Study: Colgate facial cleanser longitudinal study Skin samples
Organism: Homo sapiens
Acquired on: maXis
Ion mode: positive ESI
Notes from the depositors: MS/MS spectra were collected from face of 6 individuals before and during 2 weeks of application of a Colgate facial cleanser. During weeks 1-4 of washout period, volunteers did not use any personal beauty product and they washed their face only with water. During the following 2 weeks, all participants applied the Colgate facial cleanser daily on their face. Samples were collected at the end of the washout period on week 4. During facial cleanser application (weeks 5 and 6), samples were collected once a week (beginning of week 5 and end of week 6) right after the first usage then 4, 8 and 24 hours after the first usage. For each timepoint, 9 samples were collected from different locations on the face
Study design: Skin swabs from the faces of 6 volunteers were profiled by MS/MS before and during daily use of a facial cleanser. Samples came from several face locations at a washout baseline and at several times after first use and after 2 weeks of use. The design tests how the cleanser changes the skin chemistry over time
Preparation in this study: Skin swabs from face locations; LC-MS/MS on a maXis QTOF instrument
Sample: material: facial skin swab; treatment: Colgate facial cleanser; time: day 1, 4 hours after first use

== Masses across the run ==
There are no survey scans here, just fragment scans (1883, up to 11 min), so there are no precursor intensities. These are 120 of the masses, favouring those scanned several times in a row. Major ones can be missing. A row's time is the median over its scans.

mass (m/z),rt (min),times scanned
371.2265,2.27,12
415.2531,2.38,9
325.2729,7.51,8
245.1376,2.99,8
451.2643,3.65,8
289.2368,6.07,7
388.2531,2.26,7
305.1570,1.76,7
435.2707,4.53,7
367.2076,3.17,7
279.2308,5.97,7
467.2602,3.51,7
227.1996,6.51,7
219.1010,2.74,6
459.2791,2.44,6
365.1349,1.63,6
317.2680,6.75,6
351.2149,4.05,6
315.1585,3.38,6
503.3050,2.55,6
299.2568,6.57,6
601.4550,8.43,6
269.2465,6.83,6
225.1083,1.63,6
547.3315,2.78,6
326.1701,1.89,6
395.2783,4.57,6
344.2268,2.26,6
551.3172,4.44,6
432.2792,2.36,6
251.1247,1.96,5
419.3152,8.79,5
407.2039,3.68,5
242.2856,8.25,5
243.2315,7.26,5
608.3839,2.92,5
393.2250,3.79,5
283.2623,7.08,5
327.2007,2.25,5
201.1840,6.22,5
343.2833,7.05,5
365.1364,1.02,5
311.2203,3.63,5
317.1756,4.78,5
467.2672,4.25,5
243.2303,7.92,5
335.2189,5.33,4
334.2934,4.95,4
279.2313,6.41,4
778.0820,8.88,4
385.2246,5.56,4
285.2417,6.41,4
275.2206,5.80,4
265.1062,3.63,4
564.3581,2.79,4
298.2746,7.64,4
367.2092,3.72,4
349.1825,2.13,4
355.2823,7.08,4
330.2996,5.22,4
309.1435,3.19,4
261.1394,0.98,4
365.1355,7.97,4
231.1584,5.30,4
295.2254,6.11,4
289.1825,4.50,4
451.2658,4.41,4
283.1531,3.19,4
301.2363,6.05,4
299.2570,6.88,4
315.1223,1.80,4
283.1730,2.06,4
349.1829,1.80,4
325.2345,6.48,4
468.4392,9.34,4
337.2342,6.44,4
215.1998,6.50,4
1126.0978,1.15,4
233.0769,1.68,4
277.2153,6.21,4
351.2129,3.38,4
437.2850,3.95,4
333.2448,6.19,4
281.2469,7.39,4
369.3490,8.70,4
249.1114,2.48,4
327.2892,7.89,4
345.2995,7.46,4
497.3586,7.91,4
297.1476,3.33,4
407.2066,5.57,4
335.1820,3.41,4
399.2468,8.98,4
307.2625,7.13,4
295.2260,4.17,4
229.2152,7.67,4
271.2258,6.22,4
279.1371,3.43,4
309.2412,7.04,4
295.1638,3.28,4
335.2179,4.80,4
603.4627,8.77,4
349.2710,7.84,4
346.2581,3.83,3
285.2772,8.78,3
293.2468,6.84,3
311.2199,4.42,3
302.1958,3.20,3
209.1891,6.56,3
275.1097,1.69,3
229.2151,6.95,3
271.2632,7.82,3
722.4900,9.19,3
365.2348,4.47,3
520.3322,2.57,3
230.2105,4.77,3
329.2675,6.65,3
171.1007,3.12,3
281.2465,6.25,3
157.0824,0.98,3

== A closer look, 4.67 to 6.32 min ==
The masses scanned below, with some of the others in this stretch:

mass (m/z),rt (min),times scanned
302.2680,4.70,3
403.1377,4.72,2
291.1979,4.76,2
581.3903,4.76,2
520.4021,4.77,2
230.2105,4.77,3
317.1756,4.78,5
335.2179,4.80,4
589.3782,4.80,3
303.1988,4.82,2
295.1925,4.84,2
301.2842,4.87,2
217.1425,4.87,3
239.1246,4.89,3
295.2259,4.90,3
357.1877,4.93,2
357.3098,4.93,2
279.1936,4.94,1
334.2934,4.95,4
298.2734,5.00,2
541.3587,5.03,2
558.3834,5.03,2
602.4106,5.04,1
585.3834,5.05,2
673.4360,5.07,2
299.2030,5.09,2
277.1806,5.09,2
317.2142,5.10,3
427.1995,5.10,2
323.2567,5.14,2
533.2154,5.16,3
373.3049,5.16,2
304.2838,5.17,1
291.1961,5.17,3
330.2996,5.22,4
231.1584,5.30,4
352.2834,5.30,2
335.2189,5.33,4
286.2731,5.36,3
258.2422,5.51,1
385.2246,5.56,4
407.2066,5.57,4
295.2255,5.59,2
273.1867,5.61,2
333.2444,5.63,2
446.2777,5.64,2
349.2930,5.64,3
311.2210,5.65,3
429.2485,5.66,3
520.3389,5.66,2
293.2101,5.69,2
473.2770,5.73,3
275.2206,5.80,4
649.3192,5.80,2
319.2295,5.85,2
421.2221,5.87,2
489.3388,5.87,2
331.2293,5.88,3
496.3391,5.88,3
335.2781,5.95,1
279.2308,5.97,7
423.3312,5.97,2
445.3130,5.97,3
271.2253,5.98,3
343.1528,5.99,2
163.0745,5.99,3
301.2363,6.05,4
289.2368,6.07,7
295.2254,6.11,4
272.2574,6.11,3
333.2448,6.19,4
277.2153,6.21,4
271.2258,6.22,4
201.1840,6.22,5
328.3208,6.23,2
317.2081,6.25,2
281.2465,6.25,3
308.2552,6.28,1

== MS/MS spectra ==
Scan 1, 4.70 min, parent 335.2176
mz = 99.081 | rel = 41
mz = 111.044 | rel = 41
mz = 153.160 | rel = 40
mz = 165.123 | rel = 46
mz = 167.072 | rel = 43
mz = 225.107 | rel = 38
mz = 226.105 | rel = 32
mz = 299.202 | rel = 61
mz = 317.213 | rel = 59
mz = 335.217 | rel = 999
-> Best ion formula, uncertain: C18H32NaO4+. This scan alone may not settle the call.

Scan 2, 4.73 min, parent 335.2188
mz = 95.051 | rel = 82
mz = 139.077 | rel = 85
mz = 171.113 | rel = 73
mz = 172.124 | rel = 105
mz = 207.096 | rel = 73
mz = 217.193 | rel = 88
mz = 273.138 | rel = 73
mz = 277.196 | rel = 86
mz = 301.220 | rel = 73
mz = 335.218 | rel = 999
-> Best ion formula, uncertain: C20H31O4+. This scan alone may not settle the call.

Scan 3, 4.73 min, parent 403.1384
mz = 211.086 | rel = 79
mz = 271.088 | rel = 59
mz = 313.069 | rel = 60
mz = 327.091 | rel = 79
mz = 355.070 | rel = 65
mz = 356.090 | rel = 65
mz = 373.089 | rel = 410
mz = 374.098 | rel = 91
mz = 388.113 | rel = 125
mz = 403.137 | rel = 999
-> C21H23O8+; most likely C21H22O8 as [M+H]+. No structure assigned.

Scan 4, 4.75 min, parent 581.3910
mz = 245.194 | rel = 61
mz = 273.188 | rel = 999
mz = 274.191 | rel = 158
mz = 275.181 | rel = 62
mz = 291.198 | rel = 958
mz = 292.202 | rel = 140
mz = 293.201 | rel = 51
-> Best ion formula, uncertain: C30H61O6S2+. Confidence 0.84.
Peak assignments:
- 245.194: C14H29OS+
- 273.188: C15H29O2S+
- 275.181: C18H27S+
- 291.198: C15H31O3S+

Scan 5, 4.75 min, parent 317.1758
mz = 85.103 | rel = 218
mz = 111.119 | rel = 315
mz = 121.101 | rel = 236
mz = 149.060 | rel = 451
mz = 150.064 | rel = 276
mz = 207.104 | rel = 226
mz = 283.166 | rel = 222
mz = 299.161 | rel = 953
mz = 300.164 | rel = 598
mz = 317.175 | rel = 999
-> Best ion formula, uncertain: C19H25O4+. This scan alone may not settle the call.

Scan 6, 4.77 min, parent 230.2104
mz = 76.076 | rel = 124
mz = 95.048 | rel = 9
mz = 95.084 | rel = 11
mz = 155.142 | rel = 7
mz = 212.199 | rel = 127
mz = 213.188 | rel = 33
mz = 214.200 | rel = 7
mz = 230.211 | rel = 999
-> Tentatively N-(2-hydroxypropyl)decanamide, CCCCCCCCCC(=O)NCC(C)O (C13H27NO2, [M+H]+). Confidence 0.50. Likely class: Fatty Acyls.
Structure candidates for C13H27NO2 [M+H]+, most likely first:
- N-(2-hydroxypropyl)decanamide, CCCCCCCCCC(=O)NCC(C)O 0.50
- not listed 0.50
Peak assignments:
- 76.076: C3H10NO+ loss of C10H18O
- 95.048: C6H7O+
- 155.142: C10H19O+ loss of C3H9NO
- 212.199: C13H26NO+ loss of H2O
- 230.211: C13H28NO2+ (precursor)

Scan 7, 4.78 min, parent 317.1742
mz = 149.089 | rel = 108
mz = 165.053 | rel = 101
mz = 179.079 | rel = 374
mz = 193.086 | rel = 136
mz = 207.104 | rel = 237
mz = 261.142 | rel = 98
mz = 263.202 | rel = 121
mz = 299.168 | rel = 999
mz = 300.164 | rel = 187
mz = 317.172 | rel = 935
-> Best ion formula, uncertain: C19H25O4+. This scan alone may not settle the call.

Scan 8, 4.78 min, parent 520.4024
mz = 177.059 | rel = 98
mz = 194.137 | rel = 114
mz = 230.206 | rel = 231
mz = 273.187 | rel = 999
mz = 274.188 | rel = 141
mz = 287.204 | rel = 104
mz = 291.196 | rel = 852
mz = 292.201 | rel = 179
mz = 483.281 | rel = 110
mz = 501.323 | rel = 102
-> Ranked ion formulas (unconfirmed): C28H58NO5S+, score 0.23.

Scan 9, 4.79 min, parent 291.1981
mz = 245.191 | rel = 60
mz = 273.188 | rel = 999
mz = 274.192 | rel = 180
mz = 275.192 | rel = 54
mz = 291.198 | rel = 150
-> Neutral losses: H2O to 273.188. Ranked ion formulas (unconfirmed): C15H31O3S+, score 0.68. The first would be C15H30O3S as [M+H]+. If C15H31O3S+: assigned ions: 273.188 C15H29O2S+, 245.191 C14H29OS+.

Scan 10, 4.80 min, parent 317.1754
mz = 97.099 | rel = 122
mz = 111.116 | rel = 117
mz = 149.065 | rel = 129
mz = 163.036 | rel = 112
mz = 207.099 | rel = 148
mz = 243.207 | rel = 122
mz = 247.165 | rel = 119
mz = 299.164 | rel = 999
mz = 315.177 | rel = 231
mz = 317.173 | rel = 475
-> Best ion formula, uncertain: C19H25O4+.

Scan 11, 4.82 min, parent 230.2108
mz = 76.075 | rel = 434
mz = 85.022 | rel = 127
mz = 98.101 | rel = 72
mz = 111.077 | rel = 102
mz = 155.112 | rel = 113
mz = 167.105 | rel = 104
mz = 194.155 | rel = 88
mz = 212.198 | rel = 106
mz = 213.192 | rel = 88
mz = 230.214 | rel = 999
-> Small ions: 76.075 C3H10NO+. Ranked ion formulas (unconfirmed): C13H28NO2+, score 0.19.

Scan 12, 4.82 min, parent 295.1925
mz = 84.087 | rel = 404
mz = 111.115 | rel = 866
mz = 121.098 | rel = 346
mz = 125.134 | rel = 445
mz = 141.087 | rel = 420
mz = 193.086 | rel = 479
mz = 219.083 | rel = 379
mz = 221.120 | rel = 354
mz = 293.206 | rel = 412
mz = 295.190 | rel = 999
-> Unassigned.

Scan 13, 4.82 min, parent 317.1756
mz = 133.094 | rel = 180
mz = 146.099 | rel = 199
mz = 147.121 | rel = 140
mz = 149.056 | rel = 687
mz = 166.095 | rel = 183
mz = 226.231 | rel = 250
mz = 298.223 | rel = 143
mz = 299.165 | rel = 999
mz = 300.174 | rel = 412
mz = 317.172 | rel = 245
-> Best ion formula, uncertain: C19H25O4+. This scan alone may not settle the call. Some main peaks are unassigned, so the spectrum may be mixed.

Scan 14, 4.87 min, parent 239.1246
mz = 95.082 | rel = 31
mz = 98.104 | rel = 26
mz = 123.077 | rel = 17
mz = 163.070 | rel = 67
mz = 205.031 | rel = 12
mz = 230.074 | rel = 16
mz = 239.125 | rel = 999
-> Ion formula C11H20NaO4+; adduct and structure open. This scan alone may not settle the call.

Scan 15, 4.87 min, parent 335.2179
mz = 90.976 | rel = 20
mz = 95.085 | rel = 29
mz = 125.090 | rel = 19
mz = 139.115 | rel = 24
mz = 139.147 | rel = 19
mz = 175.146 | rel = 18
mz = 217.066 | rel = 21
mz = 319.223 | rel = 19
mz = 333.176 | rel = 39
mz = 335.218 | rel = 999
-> Small ions: 139.147 C10H19+, 95.085 C7H11+.

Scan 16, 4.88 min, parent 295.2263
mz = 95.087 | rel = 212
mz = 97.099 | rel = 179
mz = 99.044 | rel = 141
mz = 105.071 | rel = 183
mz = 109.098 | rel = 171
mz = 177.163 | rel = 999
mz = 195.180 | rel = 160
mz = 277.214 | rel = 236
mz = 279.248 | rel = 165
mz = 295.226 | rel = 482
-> Ion formula C18H31O3+; adduct and structure open.

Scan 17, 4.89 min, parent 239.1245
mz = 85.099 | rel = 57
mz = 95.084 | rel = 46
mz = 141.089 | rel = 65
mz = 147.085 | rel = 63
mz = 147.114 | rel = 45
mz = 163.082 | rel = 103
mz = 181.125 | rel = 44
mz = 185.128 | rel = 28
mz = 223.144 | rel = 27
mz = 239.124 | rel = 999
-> Best ion formula, uncertain: C11H20NaO4+. This scan alone may not settle the call.

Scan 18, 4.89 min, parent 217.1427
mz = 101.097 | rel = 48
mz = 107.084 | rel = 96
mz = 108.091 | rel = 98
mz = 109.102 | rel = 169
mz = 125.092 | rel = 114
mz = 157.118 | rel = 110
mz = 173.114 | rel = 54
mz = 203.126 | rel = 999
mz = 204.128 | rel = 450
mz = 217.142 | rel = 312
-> C11H21O4+; most likely C11H20O4 as [M+H]+. No structure assigned. This scan alone may not settle the call. Confidence 0.90.
Structure candidates for C11H20O4 [M+H]+, most likely first:
- Dimethyl azelate, COC(=O)CCCCCCCC(=O)OC 0.24
- 10-Methoxy-10-oxodecanoic acid, COC(=O)CCCCCCCCC(=O)O 0.05
- Undecanedioic acid, O=C(O)CCCCCCCCCC(=O)O 0.04
- not listed 0.67
Peak assignments:
- 109.102: C8H13+ loss of C3H8O4
- 203.126: C10H19O4+ loss of CH2
- 217.142: C11H21O4+ (precursor)

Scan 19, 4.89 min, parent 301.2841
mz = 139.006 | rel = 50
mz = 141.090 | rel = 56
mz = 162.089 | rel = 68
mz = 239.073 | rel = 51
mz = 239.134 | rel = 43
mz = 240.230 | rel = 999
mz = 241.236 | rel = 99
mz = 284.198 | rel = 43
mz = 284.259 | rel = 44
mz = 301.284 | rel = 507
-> C17H37N2O2+; most likely C17H36N2O2 as [M+H]+. No structure assigned. Confidence 0.81.
Structure candidates for C17H36N2O2 [M+H]+, most likely first:
- lauramidopropyl dimethylamine oxide, CCCCCCCCCCCC(=O)NCCC[N+](C)(C)[O-] 0.35
- N-[3-(2-hydroxyethylamino)propyl]dodecanamide, CCCCCCCCCCCC(=O)NCCCNCCO 0.07
- N-[2-(2-hydroxyethylamino)ethyl]tridecanamide, CCCCCCCCCCCCC(=O)NCCNCCO 0.04
- not listed 0.54
Peak assignments:
- 141.090: C8H13O2+
- 240.230: C15H30NO+ loss of C2H7NO
- 284.259: C17H34NO2+ loss of NH3
- 301.284: C17H37N2O2+ (precursor)

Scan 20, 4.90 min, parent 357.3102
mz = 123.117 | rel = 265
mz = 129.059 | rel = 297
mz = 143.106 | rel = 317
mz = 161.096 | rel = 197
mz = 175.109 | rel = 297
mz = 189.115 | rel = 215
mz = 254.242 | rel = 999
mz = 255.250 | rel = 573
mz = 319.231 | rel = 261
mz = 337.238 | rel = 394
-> Best ion formula, uncertain: C20H41N2O3+. This scan alone may not settle the call.

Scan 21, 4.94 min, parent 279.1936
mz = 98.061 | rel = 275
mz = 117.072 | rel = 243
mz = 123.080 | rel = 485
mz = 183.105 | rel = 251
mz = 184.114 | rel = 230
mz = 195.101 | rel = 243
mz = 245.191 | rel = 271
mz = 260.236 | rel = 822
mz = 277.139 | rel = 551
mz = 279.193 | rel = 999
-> Best ion formula, uncertain: C17H27O3+. This scan alone may not settle the call.

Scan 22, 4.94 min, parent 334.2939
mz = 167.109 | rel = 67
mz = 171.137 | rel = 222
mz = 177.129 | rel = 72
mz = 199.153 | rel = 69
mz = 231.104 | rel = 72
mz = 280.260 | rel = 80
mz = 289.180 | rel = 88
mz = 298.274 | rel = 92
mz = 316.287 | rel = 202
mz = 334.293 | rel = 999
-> Best ion formula, uncertain: C18H40NO4+.

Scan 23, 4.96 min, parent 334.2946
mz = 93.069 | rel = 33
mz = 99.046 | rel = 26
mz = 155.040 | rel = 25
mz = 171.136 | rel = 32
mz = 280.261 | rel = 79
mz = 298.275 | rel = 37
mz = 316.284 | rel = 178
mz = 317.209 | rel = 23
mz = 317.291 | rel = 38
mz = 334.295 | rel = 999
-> Best ion formula, uncertain: C18H40NO4+. Confidence 0.84.
Peak assignments:
- 93.069: C7H9+
- 280.261: C18H34NO+ loss of 3 H2O
- 298.275: C18H36NO2+ loss of 2 H2O
- 316.284: C18H38NO3+ loss of H2O
- 334.295: C18H40NO4+ (precursor)

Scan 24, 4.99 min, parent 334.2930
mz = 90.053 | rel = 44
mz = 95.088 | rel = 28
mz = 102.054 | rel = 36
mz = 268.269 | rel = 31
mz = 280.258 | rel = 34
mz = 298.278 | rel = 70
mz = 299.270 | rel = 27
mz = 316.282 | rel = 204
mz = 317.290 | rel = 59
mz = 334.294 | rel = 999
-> Ion formula C18H40NO4+; adduct and structure open. This scan alone may not settle the call.

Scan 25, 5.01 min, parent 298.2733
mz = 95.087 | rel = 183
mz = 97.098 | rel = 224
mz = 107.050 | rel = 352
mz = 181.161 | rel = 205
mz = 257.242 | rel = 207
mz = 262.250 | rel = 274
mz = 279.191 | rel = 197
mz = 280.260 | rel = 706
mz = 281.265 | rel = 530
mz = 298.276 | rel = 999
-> Ion formula C18H36NO2+; adduct and structure open.

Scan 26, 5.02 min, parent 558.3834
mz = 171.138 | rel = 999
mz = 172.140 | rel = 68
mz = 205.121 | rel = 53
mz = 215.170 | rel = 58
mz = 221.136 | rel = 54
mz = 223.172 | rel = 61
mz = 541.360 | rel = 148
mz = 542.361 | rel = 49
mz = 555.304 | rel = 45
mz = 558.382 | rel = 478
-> Tentatively CCCCCCCC(=O)OCCOCCOCCOCCOCCOCCOCCOCCOCCO (C26H52O11, [M+NH4]+). This scan alone may not settle the call. Confidence 0.69.
Structure candidates for C26H52O11 [M+NH4]+, most likely first:
- CCCCCCCC(=O)OCCOCCOCCOCCOCCOCCOCCOCCOCCO 0.69
- CCCCC(CC)C(=O)OCCOCCOCCOCCOCCOCCOCCOCCOCCO 0.05
- not listed 0.26
Peak assignments:
- 171.138: C10H19O2+
- 205.121: C13H17O2+
- 221.136: C10H21O5+
- 541.360: C26H53O11+ loss of NH3
- 558.382: C26H56NO11+ (precursor)

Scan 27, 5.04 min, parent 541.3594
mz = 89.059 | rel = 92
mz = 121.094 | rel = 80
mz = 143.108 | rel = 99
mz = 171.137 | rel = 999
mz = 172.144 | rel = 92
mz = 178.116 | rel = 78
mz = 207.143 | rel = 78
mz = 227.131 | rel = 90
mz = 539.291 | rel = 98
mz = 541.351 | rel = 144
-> Comes out with scan 26, and the two masses fit one molecule, C26H52O11, as [M+NH4]+ there and [M+H]+ here. That would make the ion C26H53O11+.
Structure candidates for C26H52O11 [M+H]+, most likely first:
- CCCCCCCC(=O)OCCOCCOCCOCCOCCOCCOCCOCCOCCO 0.42
- CCCCC(CC)C(=O)OCCOCCOCCOCCOCCOCCOCCOCCOCCO 0.11
- not listed 0.47
Peak assignments:
- 89.059: C4H9O2+
- 171.137: C10H19O2+
- 541.351: C26H53O11+ (precursor)

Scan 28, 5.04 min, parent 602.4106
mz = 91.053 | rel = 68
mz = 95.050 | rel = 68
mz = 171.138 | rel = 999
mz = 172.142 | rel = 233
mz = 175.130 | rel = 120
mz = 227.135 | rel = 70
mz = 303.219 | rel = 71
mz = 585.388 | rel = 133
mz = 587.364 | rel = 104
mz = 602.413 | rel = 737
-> Tentatively CCCCCCCC(=O)OCCOCCOCCOCCOCCOCCOCCOCCOCCOCCO (C28H56O12, [M+NH4]+). This scan alone may not settle the call. Confidence 0.53.
Structure candidates for C28H56O12 [M+NH4]+, most likely first:
- CCCCCCCC(=O)OCCOCCOCCOCCOCCOCCOCCOCCOCCOCCO 0.53
- CCCCC(CC)C(=O)OCCOCCOCCOCCOCCOCCOCCOCCOCCOCCO 0.15
- not listed 0.32
Peak assignments:
- 91.053: C7H7+
- 95.050: C6H7O+
- 171.138: C10H19O2+
- 585.388: C28H57O12+ loss of NH3
- 602.413: C28H60NO12+ (precursor)

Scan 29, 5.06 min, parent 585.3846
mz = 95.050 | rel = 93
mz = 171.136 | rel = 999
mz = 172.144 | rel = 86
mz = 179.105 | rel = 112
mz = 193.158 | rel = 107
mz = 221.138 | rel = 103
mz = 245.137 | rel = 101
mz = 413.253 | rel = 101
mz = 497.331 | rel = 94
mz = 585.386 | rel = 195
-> Comes out with scan 28, and together they fit one molecule, C28H56O12, as [M+NH4]+ there and [M+H]+ here. So this ion is probably C28H57O12+.

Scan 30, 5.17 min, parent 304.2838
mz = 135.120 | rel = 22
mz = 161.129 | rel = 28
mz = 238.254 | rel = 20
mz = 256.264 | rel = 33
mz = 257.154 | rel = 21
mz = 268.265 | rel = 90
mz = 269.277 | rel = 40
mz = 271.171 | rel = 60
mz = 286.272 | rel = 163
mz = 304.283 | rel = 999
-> Ion formula C17H38NO3+; adduct and structure open. Confidence 0.96.
Peak assignments:
- 238.254: C16H32N+
- 256.264: C16H34NO+ loss of CH4O2
- 268.265: C17H34NO+ loss of 2 H2O
- 286.272: C17H36NO2+ loss of H2O
- 304.283: C17H38NO3+ (precursor)

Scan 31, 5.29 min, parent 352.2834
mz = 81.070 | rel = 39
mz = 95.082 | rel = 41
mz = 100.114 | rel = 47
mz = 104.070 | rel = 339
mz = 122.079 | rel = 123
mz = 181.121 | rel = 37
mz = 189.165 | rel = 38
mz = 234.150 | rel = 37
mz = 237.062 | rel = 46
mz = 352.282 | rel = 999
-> Ion formula C19H39NNaO3+; adduct and structure open. This ion alone may not settle the call. Confidence 0.92.
Peak assignments:
- 81.070: C6H9+
- 104.070: C4H10NO2+
- 181.121: C11H17O2+
- 352.282: C19H39NNaO3+ (precursor)

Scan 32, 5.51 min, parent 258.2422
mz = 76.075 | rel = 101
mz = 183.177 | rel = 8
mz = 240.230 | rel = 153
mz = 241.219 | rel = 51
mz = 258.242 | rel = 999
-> C15H32NO2+; most likely C15H31NO2 as [M+H]+. No structure assigned. Confidence 0.99.
Structure candidates for C15H31NO2 [M+H]+, most likely first:
- Lauric isopropanolamide, CCCCCCCCCCCC(=O)NCC(C)O 0.14
- N-(3-hydroxypropyl)dodecanamide, CCCCCCCCCCCC(=O)NCCCO 0.03
- not listed 0.83
Peak assignments:
- 76.075: C3H10NO+ loss of C12H22O
- 240.230: C15H30NO+ loss of H2O
- 258.242: C15H32NO2+ (precursor)

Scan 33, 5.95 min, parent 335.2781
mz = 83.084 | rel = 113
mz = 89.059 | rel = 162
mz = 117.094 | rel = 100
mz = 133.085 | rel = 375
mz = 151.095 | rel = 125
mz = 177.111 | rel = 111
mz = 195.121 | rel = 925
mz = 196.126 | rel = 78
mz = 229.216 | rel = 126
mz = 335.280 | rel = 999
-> C18H39O5+; most likely C18H38O5 as [M+H]+. No structure assigned. Confidence 0.95.
Structure candidates for C18H38O5 [M+H]+, most likely first:
- 2-[2-[2-(2-decoxyethoxy)ethoxy]ethoxy]ethanol, CCCCCCCCCCOCCOCCOCCOCCO 0.38
- 2-[2-[2-[2-(2-methylnonoxy)ethoxy]ethoxy]ethoxy]ethanol, CCCCCCCC(C)COCCOCCOCCOCCO 0.06
- 2-[2-[2-[2-(3-methylnonoxy)ethoxy]ethoxy]ethoxy]ethanol, CCCCCCC(C)CCOCCOCCOCCOCCO 0.04
- 2-[2-[2-(2-decan-5-yloxyethoxy)ethoxy]ethoxy]ethanol, CCCCCC(CCCC)OCCOCCOCCOCCO 0.03
- not listed 0.49
Peak assignments:
- 83.084: C6H11+
- 195.121: C8H19O5+ loss of C10H20
- 229.216: C14H29O2+ loss of C4H10O3
- 335.280: C18H39O5+ (precursor)

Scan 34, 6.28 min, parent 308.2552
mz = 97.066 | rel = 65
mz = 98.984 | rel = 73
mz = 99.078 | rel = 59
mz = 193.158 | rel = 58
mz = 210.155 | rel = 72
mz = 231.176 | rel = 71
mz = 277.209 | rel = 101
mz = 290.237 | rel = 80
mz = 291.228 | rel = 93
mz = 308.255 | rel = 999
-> Best ion formula, uncertain: C19H34NO2+. This scan alone may not settle the call.

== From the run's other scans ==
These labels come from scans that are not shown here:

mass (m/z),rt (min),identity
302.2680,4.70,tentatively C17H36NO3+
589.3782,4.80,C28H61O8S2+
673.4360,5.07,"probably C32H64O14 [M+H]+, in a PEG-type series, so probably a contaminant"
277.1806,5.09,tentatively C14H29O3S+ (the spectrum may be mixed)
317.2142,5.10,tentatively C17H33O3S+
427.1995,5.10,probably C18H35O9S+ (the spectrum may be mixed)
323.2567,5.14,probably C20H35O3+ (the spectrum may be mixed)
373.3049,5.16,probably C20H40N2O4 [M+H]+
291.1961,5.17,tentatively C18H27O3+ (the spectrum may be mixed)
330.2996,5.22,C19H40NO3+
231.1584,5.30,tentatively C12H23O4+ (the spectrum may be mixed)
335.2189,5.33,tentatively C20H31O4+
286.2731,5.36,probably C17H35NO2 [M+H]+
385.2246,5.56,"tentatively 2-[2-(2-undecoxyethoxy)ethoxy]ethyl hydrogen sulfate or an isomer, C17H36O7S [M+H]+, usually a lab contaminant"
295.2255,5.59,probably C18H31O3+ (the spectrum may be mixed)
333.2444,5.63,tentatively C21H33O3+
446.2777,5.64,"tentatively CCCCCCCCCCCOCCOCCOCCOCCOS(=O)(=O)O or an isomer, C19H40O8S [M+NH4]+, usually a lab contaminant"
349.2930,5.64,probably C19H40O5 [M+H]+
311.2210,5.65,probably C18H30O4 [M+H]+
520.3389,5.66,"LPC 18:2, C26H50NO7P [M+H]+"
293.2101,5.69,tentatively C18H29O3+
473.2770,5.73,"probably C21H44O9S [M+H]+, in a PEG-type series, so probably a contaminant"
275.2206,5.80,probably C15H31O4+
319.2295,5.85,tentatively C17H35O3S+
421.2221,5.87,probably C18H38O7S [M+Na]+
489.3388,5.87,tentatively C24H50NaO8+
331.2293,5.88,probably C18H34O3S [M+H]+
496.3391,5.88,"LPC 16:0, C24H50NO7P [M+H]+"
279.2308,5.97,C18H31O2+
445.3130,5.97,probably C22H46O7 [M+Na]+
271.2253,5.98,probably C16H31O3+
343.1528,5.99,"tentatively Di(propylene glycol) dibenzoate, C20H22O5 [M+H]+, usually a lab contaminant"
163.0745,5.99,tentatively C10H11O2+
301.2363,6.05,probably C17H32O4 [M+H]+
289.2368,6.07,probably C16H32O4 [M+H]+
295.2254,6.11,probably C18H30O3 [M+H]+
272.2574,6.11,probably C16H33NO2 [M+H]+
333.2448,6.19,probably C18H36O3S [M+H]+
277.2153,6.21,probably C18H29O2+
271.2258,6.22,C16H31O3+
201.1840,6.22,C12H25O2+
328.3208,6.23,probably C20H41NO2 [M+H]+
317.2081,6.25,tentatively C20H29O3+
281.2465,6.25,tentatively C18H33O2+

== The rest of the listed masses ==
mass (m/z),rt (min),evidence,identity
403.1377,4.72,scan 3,probably C21H22O8 [M+H]+
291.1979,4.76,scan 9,not assigned
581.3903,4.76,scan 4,tentatively C30H61O6S2+
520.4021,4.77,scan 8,not assigned
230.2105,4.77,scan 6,"tentatively N-(2-hydroxypropyl)decanamide, C13H27NO2 [M+H]+"
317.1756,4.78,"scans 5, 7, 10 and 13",tentatively C19H25O4+
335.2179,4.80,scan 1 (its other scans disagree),tentatively C18H32NaO4+
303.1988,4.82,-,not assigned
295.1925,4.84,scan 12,not assigned
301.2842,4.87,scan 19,probably C17H36N2O2 [M+H]+
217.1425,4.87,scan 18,probably C11H20O4 [M+H]+
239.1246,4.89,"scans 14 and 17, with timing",probably [M+Na]+ of the molecule that gives 217.1425 (C11H20O4)
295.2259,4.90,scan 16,probably C18H31O3+
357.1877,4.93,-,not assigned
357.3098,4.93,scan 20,tentatively C20H41N2O3+
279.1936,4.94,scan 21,tentatively C17H27O3+
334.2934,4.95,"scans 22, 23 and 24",tentatively C18H40NO4+
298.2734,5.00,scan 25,probably C18H36NO2+
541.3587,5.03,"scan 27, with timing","probably [M+H]+ of the molecule that gives 558.3834 (tentatively CCCCCCCC(=O)OCCOCCOCCOCCOCCOCCOCCOCCOCCO), usually a lab contaminant"
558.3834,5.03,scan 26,"tentatively CCCCCCCC(=O)OCCOCCOCCOCCOCCOCCOCCOCCOCCO, C26H52O11 [M+NH4]+, usually a lab contaminant"
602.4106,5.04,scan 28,"tentatively CCCCCCCC(=O)OCCOCCOCCOCCOCCOCCOCCOCCOCCOCCO, C28H56O12 [M+NH4]+, usually a lab contaminant"
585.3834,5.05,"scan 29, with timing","probably [M+H]+ of the molecule that gives 602.4106 (tentatively CCCCCCCC(=O)OCCOCCOCCOCCOCCOCCOCCOCCOCCOCCO), usually a lab contaminant"
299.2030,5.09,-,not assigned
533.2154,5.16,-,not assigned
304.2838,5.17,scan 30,C17H38NO3+
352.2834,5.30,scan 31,probably C19H39NNaO3+
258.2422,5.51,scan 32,probably C15H31NO2 [M+H]+
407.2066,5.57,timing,"probably [M+Na]+ of the molecule that gives 385.2246 (C17H36O7S), usually a lab contaminant"
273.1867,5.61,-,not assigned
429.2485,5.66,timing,"probably [M+H]+ of the molecule that gives 446.2777 (tentatively CCCCCCCCCCCOCCOCCOCCOCCOS(=O)(=O)O or an isomer), usually a lab contaminant"
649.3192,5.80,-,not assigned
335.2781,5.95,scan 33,probably C18H38O5 [M+H]+
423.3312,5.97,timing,probably [M+H]+ of the molecule that gives 445.3130 (C22H46O7)
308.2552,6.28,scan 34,tentatively C19H34NO2+

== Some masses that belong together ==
- At 4.87 min, 2 masses probably come from one molecule, C11H20O4: 217.1425 [M+H]+ and 239.1246 [M+Na]+.
- At 5.03 min, 2 masses probably come from one molecule, tentatively CCCCCCCC(=O)OCCOCCOCCOCCOCCOCCOCCOCCOCCO (C26H52O11), usually a lab contaminant: 558.3834 [M+NH4]+ and 541.3587 [M+H]+.
- At 5.04 min, 2 masses probably come from one molecule, tentatively CCCCCCCC(=O)OCCOCCOCCOCCOCCOCCOCCOCCOCCOCCO (C28H56O12), usually a lab contaminant: 602.4106 [M+NH4]+ and 585.3834 [M+H]+.
- At 5.56 min, 2 masses probably come from one molecule, tentatively 2-[2-(2-undecoxyethoxy)ethoxy]ethyl hydrogen sulfate or an isomer (C17H36O7S), usually a lab contaminant: 385.2246 [M+H]+ and 407.2066 [M+Na]+.
- At 5.64 min, 2 masses probably come from one molecule, tentatively CCCCCCCCCCCOCCOCCOCCOCCOS(=O)(=O)O or an isomer (C19H40O8S), usually a lab contaminant: 446.2777 [M+NH4]+ and 429.2485 [M+H]+.
- At 5.97 min, 2 masses probably come from one molecule, C22H46O7: 445.3130 [M+Na]+ and 423.3312 [M+H]+.